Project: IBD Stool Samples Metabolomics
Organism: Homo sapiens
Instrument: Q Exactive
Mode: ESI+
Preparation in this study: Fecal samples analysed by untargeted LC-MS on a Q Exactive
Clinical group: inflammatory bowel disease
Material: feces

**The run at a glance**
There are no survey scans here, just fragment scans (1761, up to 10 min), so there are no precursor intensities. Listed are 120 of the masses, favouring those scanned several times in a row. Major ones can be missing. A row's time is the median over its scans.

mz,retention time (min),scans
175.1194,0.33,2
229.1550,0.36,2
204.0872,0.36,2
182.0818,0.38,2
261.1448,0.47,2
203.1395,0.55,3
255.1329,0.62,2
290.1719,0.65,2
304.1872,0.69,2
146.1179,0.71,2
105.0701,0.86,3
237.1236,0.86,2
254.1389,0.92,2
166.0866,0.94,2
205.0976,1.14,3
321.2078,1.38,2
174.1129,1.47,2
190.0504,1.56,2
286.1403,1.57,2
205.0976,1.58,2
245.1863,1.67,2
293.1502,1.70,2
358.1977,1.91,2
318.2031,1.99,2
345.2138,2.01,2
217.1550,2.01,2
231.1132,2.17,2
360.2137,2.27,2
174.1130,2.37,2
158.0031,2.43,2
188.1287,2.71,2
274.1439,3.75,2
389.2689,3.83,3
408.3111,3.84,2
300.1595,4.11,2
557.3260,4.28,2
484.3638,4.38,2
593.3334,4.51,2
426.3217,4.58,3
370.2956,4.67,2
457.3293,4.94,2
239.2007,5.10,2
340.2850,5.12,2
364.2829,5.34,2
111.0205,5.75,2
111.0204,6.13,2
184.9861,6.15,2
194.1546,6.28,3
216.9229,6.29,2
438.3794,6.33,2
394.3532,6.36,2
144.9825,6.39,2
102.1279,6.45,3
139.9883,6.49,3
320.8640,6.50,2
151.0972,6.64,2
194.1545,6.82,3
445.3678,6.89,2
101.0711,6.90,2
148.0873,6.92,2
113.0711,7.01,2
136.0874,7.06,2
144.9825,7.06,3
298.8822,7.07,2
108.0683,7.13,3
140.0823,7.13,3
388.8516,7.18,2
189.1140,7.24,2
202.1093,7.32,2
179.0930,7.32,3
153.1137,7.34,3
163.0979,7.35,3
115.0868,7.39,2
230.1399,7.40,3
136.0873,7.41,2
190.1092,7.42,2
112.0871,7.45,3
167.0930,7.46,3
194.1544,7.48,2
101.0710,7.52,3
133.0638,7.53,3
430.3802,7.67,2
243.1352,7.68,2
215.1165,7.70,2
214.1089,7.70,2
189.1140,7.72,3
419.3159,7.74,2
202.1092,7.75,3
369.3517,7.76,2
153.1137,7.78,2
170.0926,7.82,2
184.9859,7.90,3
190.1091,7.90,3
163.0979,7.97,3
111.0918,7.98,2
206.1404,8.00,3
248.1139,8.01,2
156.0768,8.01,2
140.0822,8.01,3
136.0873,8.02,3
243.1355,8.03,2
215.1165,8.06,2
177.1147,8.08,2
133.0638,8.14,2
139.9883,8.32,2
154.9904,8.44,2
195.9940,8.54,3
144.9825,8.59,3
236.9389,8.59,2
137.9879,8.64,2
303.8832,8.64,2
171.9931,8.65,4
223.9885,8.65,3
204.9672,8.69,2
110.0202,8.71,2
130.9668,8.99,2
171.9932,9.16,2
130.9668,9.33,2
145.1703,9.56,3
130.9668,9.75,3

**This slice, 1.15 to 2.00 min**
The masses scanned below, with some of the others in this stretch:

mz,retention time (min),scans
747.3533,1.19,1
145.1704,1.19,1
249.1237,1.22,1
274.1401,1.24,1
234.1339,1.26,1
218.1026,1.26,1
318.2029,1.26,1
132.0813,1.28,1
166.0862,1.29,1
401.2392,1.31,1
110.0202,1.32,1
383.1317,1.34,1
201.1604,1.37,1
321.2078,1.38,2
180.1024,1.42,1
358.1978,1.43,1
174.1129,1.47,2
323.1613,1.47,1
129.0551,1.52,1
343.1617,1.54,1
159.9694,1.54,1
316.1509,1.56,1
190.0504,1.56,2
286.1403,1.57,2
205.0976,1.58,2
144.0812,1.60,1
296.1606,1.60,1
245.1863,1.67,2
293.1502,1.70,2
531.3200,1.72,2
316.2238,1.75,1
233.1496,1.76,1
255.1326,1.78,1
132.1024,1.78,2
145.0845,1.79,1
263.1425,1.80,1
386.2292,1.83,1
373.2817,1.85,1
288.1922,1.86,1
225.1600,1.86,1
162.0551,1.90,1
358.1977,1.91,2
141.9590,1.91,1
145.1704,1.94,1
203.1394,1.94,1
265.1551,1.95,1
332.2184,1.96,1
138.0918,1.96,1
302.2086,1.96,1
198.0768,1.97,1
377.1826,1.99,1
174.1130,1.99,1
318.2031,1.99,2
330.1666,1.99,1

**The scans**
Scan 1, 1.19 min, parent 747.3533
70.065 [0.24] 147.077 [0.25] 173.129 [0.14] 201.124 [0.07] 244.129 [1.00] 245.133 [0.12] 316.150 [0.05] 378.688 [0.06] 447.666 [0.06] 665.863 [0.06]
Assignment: Low-mass fragments fit 173.129 C8H17N2O2+, 147.077 C5H11N2O3+, 70.065 C4H8N+. Possible markers: 70.065 (proline immonium).

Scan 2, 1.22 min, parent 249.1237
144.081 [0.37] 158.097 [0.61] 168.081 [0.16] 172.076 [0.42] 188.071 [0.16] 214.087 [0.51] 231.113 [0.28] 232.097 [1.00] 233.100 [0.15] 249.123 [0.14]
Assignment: Likely formula C13H16N2O3 ([M+H]+, ion C13H17N2O3+).
Peak assignments: 249.123 = precursor; 232.097 = C13H14NO3+; 231.113 = C13H15N2O2+; 214.087 = C13H12NO2+; 188.071 = C11H10NO2+; 172.076 = C11H10NO+; 168.081 = C12H10N+; 158.097 = C11H12N+; 144.081 = C10H10N+
Ranked candidates for C13H16N2O3 [M+H]+: 19% 2-amino-3-[2-(2-hydroxyethyl)-1H-indol-3-yl]propanoic acid, NC(Cc1c(CCO)[nH]c2ccccc12)C(=O)O; 3% NC(CC12OCCC1Nc1ccccc12)C(=O)O; 3% NC(CC12CCOC1Nc1ccccc12)C(=O)O; 75% other

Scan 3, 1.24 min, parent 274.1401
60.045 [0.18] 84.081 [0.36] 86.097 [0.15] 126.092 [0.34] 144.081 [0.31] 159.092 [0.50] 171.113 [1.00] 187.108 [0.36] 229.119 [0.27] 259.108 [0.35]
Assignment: Likely formula C11H19N3O5 ([M+H]+, ion C11H20N3O5+).
Peak assignments: 229.119 = C10H17N2O4+; 187.108 = C8H15N2O3+; 171.113 = C8H15N2O2+; 159.092 = C10H11N2+; 144.081 = C10H10N+; 126.092 = C7H12NO+; 86.097 = C5H12N+; 84.081 = C5H10N+; 60.045 = C2H6NO+

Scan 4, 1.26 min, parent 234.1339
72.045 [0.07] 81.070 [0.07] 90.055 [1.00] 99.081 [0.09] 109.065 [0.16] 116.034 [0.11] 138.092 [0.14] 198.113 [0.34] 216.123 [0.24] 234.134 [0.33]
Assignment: Likely formula C10H19NO5 ([M+H]+, ion C10H20NO5+).
Peak assignments: 234.134 = precursor; 216.123 = C10H18NO4+; 198.113 = C10H16NO3+; 138.092 = C8H12NO+; 116.034 = C4H6NO3+; 109.065 = C7H9O+; 99.081 = C6H11O+; 90.055 = C3H8NO2+; 81.070 = C6H9+; 72.045 = C3H6NO+
Ranked candidates for C10H19NO5 [M+H]+: 20% CC(O)C(C)(C)C(O)C(=O)NCCC(=O)O; 10% CCC(C)(CO)C(O)C(=O)NCCC(=O)O (in silico); 3% CC(C)(CCO)C(O)C(=O)NCCC(=O)O; 67% other

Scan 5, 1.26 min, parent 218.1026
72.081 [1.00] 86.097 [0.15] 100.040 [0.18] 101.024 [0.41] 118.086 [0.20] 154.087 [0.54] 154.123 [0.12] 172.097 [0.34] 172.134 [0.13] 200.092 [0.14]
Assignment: Likely 2-(3-carboxypropanoylamino)-3-methylbutanoic acid, CC(C)C(NC(=O)CCC(=O)O)C(=O)O (C9H15NO5, [M+H]+). Likely class: Carboxylic acids and derivatives.
Peak assignments: 200.092 = C9H14NO4+; 172.097 = C8H14NO3+; 154.087 = C8H12NO2+; 118.086 = C5H12NO2+ (piece *NC(C(=O)O)C(C)C); 101.024 = C4H5O3+ (piece *C(=O)CCC(=O)O); 100.040 = C4H6NO2+; 86.097 = C5H12N+; 72.081 = C4H10N+ valine immonium
Ranked candidates for C9H15NO5 [M+H]+: 71% 2-(3-carboxypropanoylamino)-3-methylbutanoic acid, CC(C)C(NC(=O)CCC(=O)O)C(=O)O; 29% other

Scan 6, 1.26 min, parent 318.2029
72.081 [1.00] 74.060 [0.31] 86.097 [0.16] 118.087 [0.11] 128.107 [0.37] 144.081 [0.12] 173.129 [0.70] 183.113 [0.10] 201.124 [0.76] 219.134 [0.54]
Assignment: Likely formula C14H27N3O5 ([M+H]+, ion C14H28N3O5+).
Peak assignments: 219.134 = C9H19N2O4+; 201.124 = C9H17N2O3+; 183.113 = C9H15N2O2+; 173.129 = C8H17N2O2+; 144.081 = C10H10N+; 128.107 = C7H14NO+; 118.087 = C5H12NO2+; 86.097 = C5H12N+; 74.060 = C3H8NO+; 72.081 = C4H10N+
Ranked candidates for C14H27N3O5 [M+H]+: 49% Val-Thr-Val, CC(C)C(N)C(=O)NC(C(=O)NC(C(=O)O)C(C)C)C(C)O; 51% other

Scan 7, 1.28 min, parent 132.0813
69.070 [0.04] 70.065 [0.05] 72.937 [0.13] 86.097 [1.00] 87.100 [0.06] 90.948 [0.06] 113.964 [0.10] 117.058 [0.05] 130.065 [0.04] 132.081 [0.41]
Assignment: Tentative composition C9H10N+. Some main peaks are unassigned, so the spectrum may be mixed.

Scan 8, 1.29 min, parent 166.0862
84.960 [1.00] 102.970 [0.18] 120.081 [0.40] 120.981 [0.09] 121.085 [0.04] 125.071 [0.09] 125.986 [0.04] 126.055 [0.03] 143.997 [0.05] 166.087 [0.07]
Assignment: The ion is C9H12NO2+. Some main peaks are unassigned, so the spectrum may be mixed.

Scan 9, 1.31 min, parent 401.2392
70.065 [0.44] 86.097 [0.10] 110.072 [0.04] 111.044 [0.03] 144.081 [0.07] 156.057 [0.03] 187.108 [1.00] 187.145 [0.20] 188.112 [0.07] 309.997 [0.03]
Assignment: Likely formula C18H32N4O6 ([M+H]+, ion C18H33N4O6+).
Peak assignments: 187.145 = C9H19N2O2+; 187.108 = C8H15N2O3+; 144.081 = C10H10N+; 110.072 = C5H8N3+; 86.097 = C5H12N+; 70.065 = C4H8N+
Ranked candidates for C18H32N4O6 [M+H]+: 8% CCC(C)C(NC(=O)C(N)C(C)O)C(=O)N1CCCC1C(=O)NC(C)C(=O)O (in silico); 6% CC(C)CC(NC(=O)C(N)C(C)O)C(=O)N1CCCC1C(=O)NC(C)C(=O)O (in silico); 86% other

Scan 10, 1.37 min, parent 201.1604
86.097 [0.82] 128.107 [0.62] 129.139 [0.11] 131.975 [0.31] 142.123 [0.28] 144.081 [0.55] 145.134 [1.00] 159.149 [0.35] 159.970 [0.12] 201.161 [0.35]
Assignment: C10H20N2O2, [M+H]+: C(CCCCNC(=O)CC)NC(C)=O or an isomer (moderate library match).
Peak assignments: 201.161 = precursor; 159.149 = C8H19N2O+; 145.134 = C7H17N2O+; 142.123 = C8H16NO+; 128.107 = C7H14NO+; 86.097 = C5H12N+

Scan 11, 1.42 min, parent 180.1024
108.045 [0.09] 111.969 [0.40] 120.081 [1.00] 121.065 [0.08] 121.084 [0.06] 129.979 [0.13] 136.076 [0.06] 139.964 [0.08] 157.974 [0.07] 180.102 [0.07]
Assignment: C10H13NO2, seen as [M+H]+; assigned to Methyl l-phenylalaninate, COC(=O)C(N)Cc1ccccc1.
Peak assignments: 180.102 = precursor; 136.076 = C8H10NO+; 121.065 = C8H9O+; 120.081 = C8H10N+ phenylalanine immonium; 108.045 = C6H6NO+
Ranked candidates for C10H13NO2 [M+H]+: 91% Methyl l-phenylalaninate, COC(=O)C(N)Cc1ccccc1; 9% other

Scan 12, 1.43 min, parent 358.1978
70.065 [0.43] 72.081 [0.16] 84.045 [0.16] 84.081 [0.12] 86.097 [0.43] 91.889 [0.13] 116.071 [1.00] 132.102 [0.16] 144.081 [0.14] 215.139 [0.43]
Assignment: Likely formula C16H27N3O6 ([M+H]+, ion C16H28N3O6+).
Peak assignments: 215.139 = C10H19N2O3+; 144.081 = C10H10N+; 132.102 = C6H14NO2+; 116.071 = C5H10NO2+; 86.097 = C5H12N+; 84.081 = C5H10N+; 84.045 = C4H6NO+; 72.081 = C4H10N+; 70.065 = C4H8N+

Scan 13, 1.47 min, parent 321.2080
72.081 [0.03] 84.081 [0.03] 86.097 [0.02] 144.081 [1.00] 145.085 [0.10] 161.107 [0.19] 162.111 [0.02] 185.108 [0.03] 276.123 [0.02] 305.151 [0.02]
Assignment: The ion is C20H25N4+.
Peak assignments: 161.107 = C10H13N2+; 144.081 = C10H10N+

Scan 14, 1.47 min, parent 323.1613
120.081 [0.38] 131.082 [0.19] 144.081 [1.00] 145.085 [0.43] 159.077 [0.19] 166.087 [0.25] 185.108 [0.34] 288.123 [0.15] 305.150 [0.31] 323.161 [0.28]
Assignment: Likely formula C16H22N2O5 ([M+H]+, ion C16H23N2O5+).
Peak assignments: 323.161 = precursor; 305.150 = C16H21N2O4+; 288.123 = C16H18NO4+; 185.108 = C12H13N2+; 166.087 = C9H12NO2+; 159.077 = C6H11N2O3+; 144.081 = C10H10N+; 131.082 = C5H11N2O2+; 120.081 = C8H10N+

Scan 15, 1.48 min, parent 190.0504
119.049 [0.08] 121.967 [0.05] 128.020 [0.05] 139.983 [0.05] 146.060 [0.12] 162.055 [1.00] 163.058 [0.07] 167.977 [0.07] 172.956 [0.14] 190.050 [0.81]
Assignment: Likely formula C10H7NO3 ([M+H]+, ion C10H8NO3+).
Peak assignments: 190.050 = precursor; 162.055 = C9H8NO2+; 146.060 = C9H8NO+; 119.049 = C8H7O+
Ranked candidates for C10H7NO3 [M+H]+: 28% Kynurenic acid, O=C(O)c1cc(=O)c2ccccc2[nH]1; 9% 6-hydroxyquinoline-3-carboxylic acid, O=C(O)c1cnc2ccc(O)cc2c1; 4% oxepino[4,5-b]pyridine-3-carboxylic acid, O=C(O)c1cnc2c(c1)C=COC=C2; 59% other

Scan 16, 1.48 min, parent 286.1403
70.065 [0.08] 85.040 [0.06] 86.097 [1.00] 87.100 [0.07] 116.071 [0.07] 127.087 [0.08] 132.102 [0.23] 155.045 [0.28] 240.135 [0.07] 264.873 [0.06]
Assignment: Likely formula C12H19N3O5 ([M+H]+, ion C12H20N3O5+).
Peak assignments: 240.135 = C11H18N3O3+; 155.045 = C6H7N2O3+; 132.102 = C6H14NO2+; 127.087 = C6H11N2O+; 116.071 = C5H10NO2+; 86.097 = C5H12N+; 85.040 = C3H5N2O+; 70.065 = C4H8N+
Ranked candidates for C12H19N3O5 [M+H]+: 26% CC(C)CC(NC(=O)CCC1NC(=O)NC1=O)C(=O)O; 74% other

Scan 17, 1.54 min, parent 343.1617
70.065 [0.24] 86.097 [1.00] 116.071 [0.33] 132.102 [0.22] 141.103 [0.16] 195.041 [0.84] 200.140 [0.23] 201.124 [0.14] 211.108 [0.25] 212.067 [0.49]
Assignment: Likely formula C14H22N4O6 ([M+H]+, ion C14H23N4O6+).
Peak assignments: 212.067 = C8H10N3O4+; 211.108 = C10H15N2O3+; 201.124 = C9H17N2O3+; 200.140 = C9H18N3O2+; 195.041 = C8H7N2O4+; 141.103 = C7H13N2O+; 132.102 = C6H14NO2+; 116.071 = C5H10NO2+; 86.097 = C5H12N+; 70.065 = C4H8N+

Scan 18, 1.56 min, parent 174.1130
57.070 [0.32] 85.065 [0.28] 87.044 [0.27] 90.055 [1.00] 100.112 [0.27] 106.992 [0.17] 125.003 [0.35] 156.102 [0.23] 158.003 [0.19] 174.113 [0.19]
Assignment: Likely formula C8H15NO3 ([M+H]+, ion C8H16NO3+).
Peak assignments: 174.113 = precursor; 156.102 = C8H14NO2+; 100.112 = C6H14N+; 90.055 = C3H8NO2+; 87.044 = C4H7O2+; 85.065 = C5H9O+; 57.070 = C4H9+
Ranked candidates for C8H15NO3 [M+H]+: 12% isovalerylalanine, CC(C)CC(=O)NC(C)C(=O)O; 3% 2-(pentanoylamino)propanoic acid, CCCCC(=O)NC(C)C(=O)O (in silico); 85% other

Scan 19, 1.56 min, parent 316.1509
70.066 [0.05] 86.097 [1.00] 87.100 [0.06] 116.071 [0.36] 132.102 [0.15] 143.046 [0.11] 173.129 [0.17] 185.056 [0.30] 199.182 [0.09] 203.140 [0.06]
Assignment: Likely formula C13H21N3O6 ([M+H]+, ion C13H22N3O6+).
Peak assignments: 203.140 = C9H19N2O3+; 185.056 = C7H9N2O4+; 173.129 = C8H17N2O2+; 143.046 = C5H7N2O3+; 132.102 = C6H14NO2+; 116.071 = C5H10NO2+; 86.097 = C5H12N+; 70.066 = C4H8N+

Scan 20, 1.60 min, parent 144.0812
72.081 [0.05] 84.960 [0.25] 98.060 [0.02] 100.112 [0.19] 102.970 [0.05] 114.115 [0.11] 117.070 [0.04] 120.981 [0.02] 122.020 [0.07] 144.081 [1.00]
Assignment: Tentative composition C10H10N+. May be an in-source fragment.

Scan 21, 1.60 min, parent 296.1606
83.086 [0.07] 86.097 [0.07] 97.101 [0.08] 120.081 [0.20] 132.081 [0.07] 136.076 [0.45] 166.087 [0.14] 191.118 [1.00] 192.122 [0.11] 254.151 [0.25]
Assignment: The ion is C14H22N3O4+.
Peak assignments: 254.151 = C12H20N3O3+; 191.118 = C11H15N2O+; 166.087 = C9H12NO2+; 136.076 = C8H10NO+; 132.081 = C9H10N+; 120.081 = C8H10N+; 97.101 = C7H13+; 86.097 = C5H12N+; 83.086 = C6H11+

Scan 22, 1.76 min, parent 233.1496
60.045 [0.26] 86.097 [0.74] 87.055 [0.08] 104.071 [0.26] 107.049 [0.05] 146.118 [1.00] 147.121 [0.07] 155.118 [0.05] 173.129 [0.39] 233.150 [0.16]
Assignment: Likely formula C10H20N2O4 ([M+H]+, ion C10H21N2O4+).
Peak assignments: 233.150 = precursor; 173.129 = C8H17N2O2+; 155.118 = C8H15N2O+; 146.118 = C7H16NO2+; 107.049 = C7H7O+; 104.071 = C4H10NO2+; 87.055 = C3H7N2O+; 86.097 = C5H12N+; 60.045 = C2H6NO+
Ranked candidates for C10H20N2O4 [M+H]+: 12% CCC(C)C(NC(=O)C(N)CO)C(=O)OC (in silico); 88% other

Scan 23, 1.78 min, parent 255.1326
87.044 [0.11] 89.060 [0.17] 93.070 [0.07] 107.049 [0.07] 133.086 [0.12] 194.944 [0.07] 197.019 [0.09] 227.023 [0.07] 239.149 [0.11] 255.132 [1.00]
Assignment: Likely formula C10H20N2O4 ([M+Na]+, ion C10H20N2NaO4+). Another ion of the same compound would help confirm this.
Peak assignments: 255.132 = precursor; 133.086 = C6H13O3+; 107.049 = C7H7O+; 93.070 = C7H9+; 89.060 = C4H9O2+; 87.044 = C4H7O2+

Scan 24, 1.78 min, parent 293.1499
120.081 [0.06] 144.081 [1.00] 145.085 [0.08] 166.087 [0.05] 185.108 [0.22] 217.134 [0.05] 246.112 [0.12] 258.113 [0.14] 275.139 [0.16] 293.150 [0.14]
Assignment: Likely formula C15H20N2O4 ([M+H]+, ion C15H21N2O4+).
Peak assignments: 293.150 = precursor; 275.139 = C15H19N2O3+; 258.113 = C15H16NO3+; 246.112 = C14H16NO3+; 217.134 = C13H17N2O+; 185.108 = C12H13N2+; 166.087 = C9H12NO2+; 144.081 = C10H10N+; 120.081 = C8H10N+
Ranked candidates for C15H20N2O4 [M+H]+: 8% 2-[2-(1H-indol-3-yl)ethylamino]oxane-3,4,5-triol, OC1COC(NCCc2c[nH]c3ccccc23)C(O)C1O; 8% OCC(O)C(O)C(O)C1NCCc2c1[nH]c1ccccc21 (in silico); 84% other

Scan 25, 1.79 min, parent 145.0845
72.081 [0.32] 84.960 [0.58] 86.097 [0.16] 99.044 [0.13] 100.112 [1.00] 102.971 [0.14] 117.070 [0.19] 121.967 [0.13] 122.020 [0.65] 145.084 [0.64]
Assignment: Low-mass fragments fit 99.044 C5H7O2+, 72.081 C4H10N+.

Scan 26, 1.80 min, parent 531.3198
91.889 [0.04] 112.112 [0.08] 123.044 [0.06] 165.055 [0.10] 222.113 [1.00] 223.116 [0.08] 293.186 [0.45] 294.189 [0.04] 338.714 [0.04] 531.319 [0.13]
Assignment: Likely Kukoamine A, O=C(CCc1ccc(O)c(O)c1)NCCCNCCCCNCCCNC(=O)CCc1ccc(O)c(O)c1 (C28H42N4O6, [M+H]+).
Peak assignments: 531.319 = precursor; 293.186 = C16H25N2O3+ (piece *CCCCNCCCNC(=O)CCc1ccc(O)c(O)c1); 222.113 = C12H16NO3+ (piece *CCCNC(=O)CCc1ccc(O)c(O)c1); 165.055 = C9H9O3+ (piece *C(=O)CCc1ccc(O)c(O)c1); 123.044 = C7H7O2+ (piece *Cc1ccc(O)c(O)c1); 112.112 = C7H14N+
Ranked candidates for C28H42N4O6 [M+H]+: 79% Kukoamine A, O=C(CCc1ccc(O)c(O)c1)NCCCNCCCCNCCCNC(=O)CCc1ccc(O)c(O)c1; 14% Kukoamine B, NCCCN(CCCCNCCCNC(=O)CCc1ccc(O)c(O)c1)C(=O)CCc1ccc(O)c(O)c1; 7% other

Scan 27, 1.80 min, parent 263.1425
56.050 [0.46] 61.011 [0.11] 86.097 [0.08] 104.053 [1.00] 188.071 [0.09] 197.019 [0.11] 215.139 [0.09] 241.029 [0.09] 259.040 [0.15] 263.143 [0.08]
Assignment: Likely formula C11H22N2O3S ([M+H]+, ion C11H23N2O3S+). Likely class: Carboxylic acids and derivatives.
Peak assignments: 263.143 = precursor; 215.139 = C10H19N2O3+; 104.053 = C4H10NS+; 86.097 = C5H12N+; 61.011 = C2H5S+; 56.050 = C3H6N+
Ranked candidates for C11H22N2O3S [M+H]+: 9% Met-Leu, CSCCC(N)C(=O)NC(CC(C)C)C(=O)O; 6% methionylisoleucine, CCC(C)C(NC(=O)C(N)CCSC)C(=O)O; 85% other

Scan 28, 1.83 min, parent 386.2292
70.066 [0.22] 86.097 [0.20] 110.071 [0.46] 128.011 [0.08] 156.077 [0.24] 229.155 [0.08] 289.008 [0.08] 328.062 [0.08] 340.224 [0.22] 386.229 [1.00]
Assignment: Tentative composition C18H32N3O6+.
Peak assignments: 386.229 = precursor; 340.224 = C17H30N3O4+; 229.155 = C11H21N2O3+; 156.077 = C6H10N3O2+; 128.011 = C5H4O4+•; 110.071 = C5H8N3+; 86.097 = C5H12N+; 70.066 = C4H8N+

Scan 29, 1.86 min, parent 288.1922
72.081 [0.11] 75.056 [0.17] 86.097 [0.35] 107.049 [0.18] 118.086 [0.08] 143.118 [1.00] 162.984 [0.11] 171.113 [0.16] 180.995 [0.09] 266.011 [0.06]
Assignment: Likely formula C13H25N3O4 ([M+H]+, ion C13H26N3O4+).
Peak assignments: 171.113 = C8H15N2O2+; 143.118 = C7H15N2O+; 118.086 = C5H12NO2+; 107.049 = C7H7O+; 86.097 = C5H12N+; 75.056 = C2H7N2O+; 72.081 = C4H10N+
Ranked candidates for C13H25N3O4 [M+H]+: 31% Gly-Ile-Val, CCC(C)C(NC(=O)CN)C(=O)NC(C(=O)O)C(C)C; 3% Gly-Leu-Val, CC(C)CC(NC(=O)CN)C(=O)NC(C(=O)O)C(C)C; 66% other

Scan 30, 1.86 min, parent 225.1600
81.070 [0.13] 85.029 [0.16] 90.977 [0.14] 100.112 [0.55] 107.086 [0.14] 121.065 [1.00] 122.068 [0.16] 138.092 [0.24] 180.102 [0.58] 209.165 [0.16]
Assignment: The ion is C12H21N2O2+. May be an in-source fragment.
Peak assignments: 180.102 = C10H14NO2+; 138.092 = C8H12NO+; 121.065 = C8H9O+; 107.086 = C8H11+; 100.112 = C6H14N+; 85.029 = C4H5O2+; 81.070 = C6H9+

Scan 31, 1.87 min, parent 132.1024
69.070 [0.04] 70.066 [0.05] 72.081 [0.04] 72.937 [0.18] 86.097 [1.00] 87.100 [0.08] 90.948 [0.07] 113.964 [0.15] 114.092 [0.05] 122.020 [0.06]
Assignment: Likely formula C6H13NO2 ([M+H]+, ion C6H14NO2+).
Peak assignments: 114.092 = C6H12NO+; 86.097 = C5H12N+; 72.081 = C4H10N+; 70.066 = C4H8N+
Ranked candidates for C6H13NO2 [M+H]+: 29% Leucine, CC(C)CC(N)C(=O)O; 12% Isoleucine, CCC(C)C(N)C(=O)O; 5% Norleucine, CCCCC(N)C(=O)O; 54% other

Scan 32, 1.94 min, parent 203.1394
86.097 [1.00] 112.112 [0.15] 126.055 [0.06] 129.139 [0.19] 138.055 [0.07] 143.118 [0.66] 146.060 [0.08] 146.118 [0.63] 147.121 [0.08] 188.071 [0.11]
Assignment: Likely formula C9H18N2O3 ([M+H]+, ion C9H19N2O3+).
Peak assignments: 146.118 = C7H16NO2+; 143.118 = C7H15N2O+; 129.139 = C7H17N2+; 126.055 = C6H8NO2+; 112.112 = C7H14N+; 86.097 = C5H12N+
Ranked candidates for C9H18N2O3 [M+H]+: 13% methyl (2S)-2-[(2-aminoacetyl)amino]-4-methylpentanoate, COC(=O)C(CC(C)C)NC(=O)CN; 6% methyl (2S,3S)-2-[(2-aminoacetyl)amino]-3-methylpentanoate, CCC(C)C(NC(=O)CN)C(=O)OC; 81% other

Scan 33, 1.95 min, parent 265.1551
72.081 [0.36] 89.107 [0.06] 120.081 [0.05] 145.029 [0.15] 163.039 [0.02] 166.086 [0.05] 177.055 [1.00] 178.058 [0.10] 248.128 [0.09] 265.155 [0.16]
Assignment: [M+H]+ of C14H20N2O3. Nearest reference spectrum Feruloylputrescine, COc1cc(C=CC(=O)NCCCCN)ccc1O; the fit is partial, so an isomer is as likely.
Peak assignments: 265.155 = precursor; 248.128 = C14H18NO3+; 177.055 = C10H9O3+; 145.029 = C9H5O2+; 89.107 = C4H13N2+; 72.081 = C4H10N+

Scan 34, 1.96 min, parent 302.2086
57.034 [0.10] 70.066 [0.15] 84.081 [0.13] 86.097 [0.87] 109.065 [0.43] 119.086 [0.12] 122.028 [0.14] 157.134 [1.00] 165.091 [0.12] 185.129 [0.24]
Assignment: Likely formula C14H27N3O4 ([M+H]+, ion C14H28N3O4+).
Peak assignments: 185.129 = C9H17N2O2+; 165.091 = C10H13O2+; 157.134 = C8H17N2O+; 119.086 = C9H11+; 109.065 = C7H9O+; 86.097 = C5H12N+; 84.081 = C5H10N+; 70.066 = C4H8N+; 57.034 = C3H5O+
Ranked candidates for C14H27N3O4 [M+H]+: 10% Ala-Ile-Val, CCC(C)C(NC(=O)C(C)N)C(=O)NC(C(=O)O)C(C)C; 5% Ala-Leu-Val, CC(C)CC(NC(=O)C(C)N)C(=O)NC(C(=O)O)C(C)C; 85% other

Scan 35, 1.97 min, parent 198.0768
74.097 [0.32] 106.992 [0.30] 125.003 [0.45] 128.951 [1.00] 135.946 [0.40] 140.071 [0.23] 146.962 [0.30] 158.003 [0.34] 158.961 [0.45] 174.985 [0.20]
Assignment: The ion is C9H12NO4+. This scan alone may not settle the call. Some main peaks are unassigned, so the spectrum may be mixed.

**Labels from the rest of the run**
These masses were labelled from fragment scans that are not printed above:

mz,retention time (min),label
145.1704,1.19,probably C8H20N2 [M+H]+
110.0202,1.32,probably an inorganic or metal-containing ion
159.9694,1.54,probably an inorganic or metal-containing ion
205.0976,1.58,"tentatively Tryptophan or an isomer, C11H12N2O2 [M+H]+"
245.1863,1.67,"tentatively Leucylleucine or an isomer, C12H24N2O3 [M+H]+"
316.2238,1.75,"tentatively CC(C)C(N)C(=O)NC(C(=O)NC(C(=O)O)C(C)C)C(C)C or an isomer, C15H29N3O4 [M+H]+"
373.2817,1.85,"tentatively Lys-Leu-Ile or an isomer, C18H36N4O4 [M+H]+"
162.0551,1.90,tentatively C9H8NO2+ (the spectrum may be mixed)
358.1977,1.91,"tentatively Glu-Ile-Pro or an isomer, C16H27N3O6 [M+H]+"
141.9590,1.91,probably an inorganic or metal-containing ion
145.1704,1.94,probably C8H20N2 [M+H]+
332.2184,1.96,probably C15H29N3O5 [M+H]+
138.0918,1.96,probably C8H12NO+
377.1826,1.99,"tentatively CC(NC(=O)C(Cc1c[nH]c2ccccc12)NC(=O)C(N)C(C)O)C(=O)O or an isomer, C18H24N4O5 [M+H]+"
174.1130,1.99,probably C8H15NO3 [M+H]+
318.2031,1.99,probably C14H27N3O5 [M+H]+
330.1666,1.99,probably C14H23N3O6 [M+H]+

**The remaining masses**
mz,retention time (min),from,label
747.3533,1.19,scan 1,unknown
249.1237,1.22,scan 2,probably C13H16N2O3 [M+H]+
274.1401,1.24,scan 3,probably C11H19N3O5 [M+H]+
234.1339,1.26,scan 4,probably C10H19NO5 [M+H]+
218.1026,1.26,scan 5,"likely 2-(3-carboxypropanoylamino)-3-methylbutanoic acid, C9H15NO5 [M+H]+"
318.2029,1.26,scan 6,probably C14H27N3O5 [M+H]+
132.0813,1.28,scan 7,tentatively C9H10N+ (the spectrum may be mixed)
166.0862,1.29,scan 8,probably C9H12NO2+ (the spectrum may be mixed)
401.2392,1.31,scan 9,probably C18H32N4O6 [M+H]+
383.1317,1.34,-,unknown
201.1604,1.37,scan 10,"tentatively CCC(=O)NCCCCCNC(C)=O or an isomer, C10H20N2O2 [M+H]+"
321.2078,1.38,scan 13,C20H25N4+
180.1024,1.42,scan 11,"Methyl l-phenylalaninate, C10H13NO2 [M+H]+"
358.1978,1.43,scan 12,probably C16H27N3O6 [M+H]+
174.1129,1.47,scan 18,probably C8H15NO3 [M+H]+
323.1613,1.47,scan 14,probably C16H22N2O5 [M+H]+
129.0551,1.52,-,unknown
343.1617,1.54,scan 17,probably C14H22N4O6 [M+H]+
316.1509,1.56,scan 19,probably C13H21N3O6 [M+H]+
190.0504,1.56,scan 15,probably C10H7NO3 [M+H]+
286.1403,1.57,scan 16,probably C12H19N3O5 [M+H]+
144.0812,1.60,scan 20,tentatively C10H10N+
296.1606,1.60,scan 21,C14H22N3O4+
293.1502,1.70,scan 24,probably C15H20N2O4 [M+H]+
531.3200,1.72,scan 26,"likely Kukoamine A, C28H42N4O6 [M+H]+"
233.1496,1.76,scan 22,probably C10H20N2O4 [M+H]+
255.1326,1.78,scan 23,probably C10H20N2O4 [M+Na]+
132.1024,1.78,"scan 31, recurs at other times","probably C6H13NO2 [M+H]+ (perhaps background, or a peak's tail)"
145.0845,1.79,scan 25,unknown
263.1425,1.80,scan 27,probably C11H22N2O3S [M+H]+
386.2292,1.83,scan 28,tentatively C18H32N3O6+
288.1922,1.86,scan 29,probably C13H25N3O4 [M+H]+
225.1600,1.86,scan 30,C12H21N2O2+
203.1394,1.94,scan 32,probably C9H18N2O3 [M+H]+
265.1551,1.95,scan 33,"tentatively Feruloylputrescine or an isomer, C14H20N2O3 [M+H]+"
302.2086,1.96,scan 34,probably C14H27N3O4 [M+H]+
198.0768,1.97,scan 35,probably C9H12NO4+ (the spectrum may be mixed)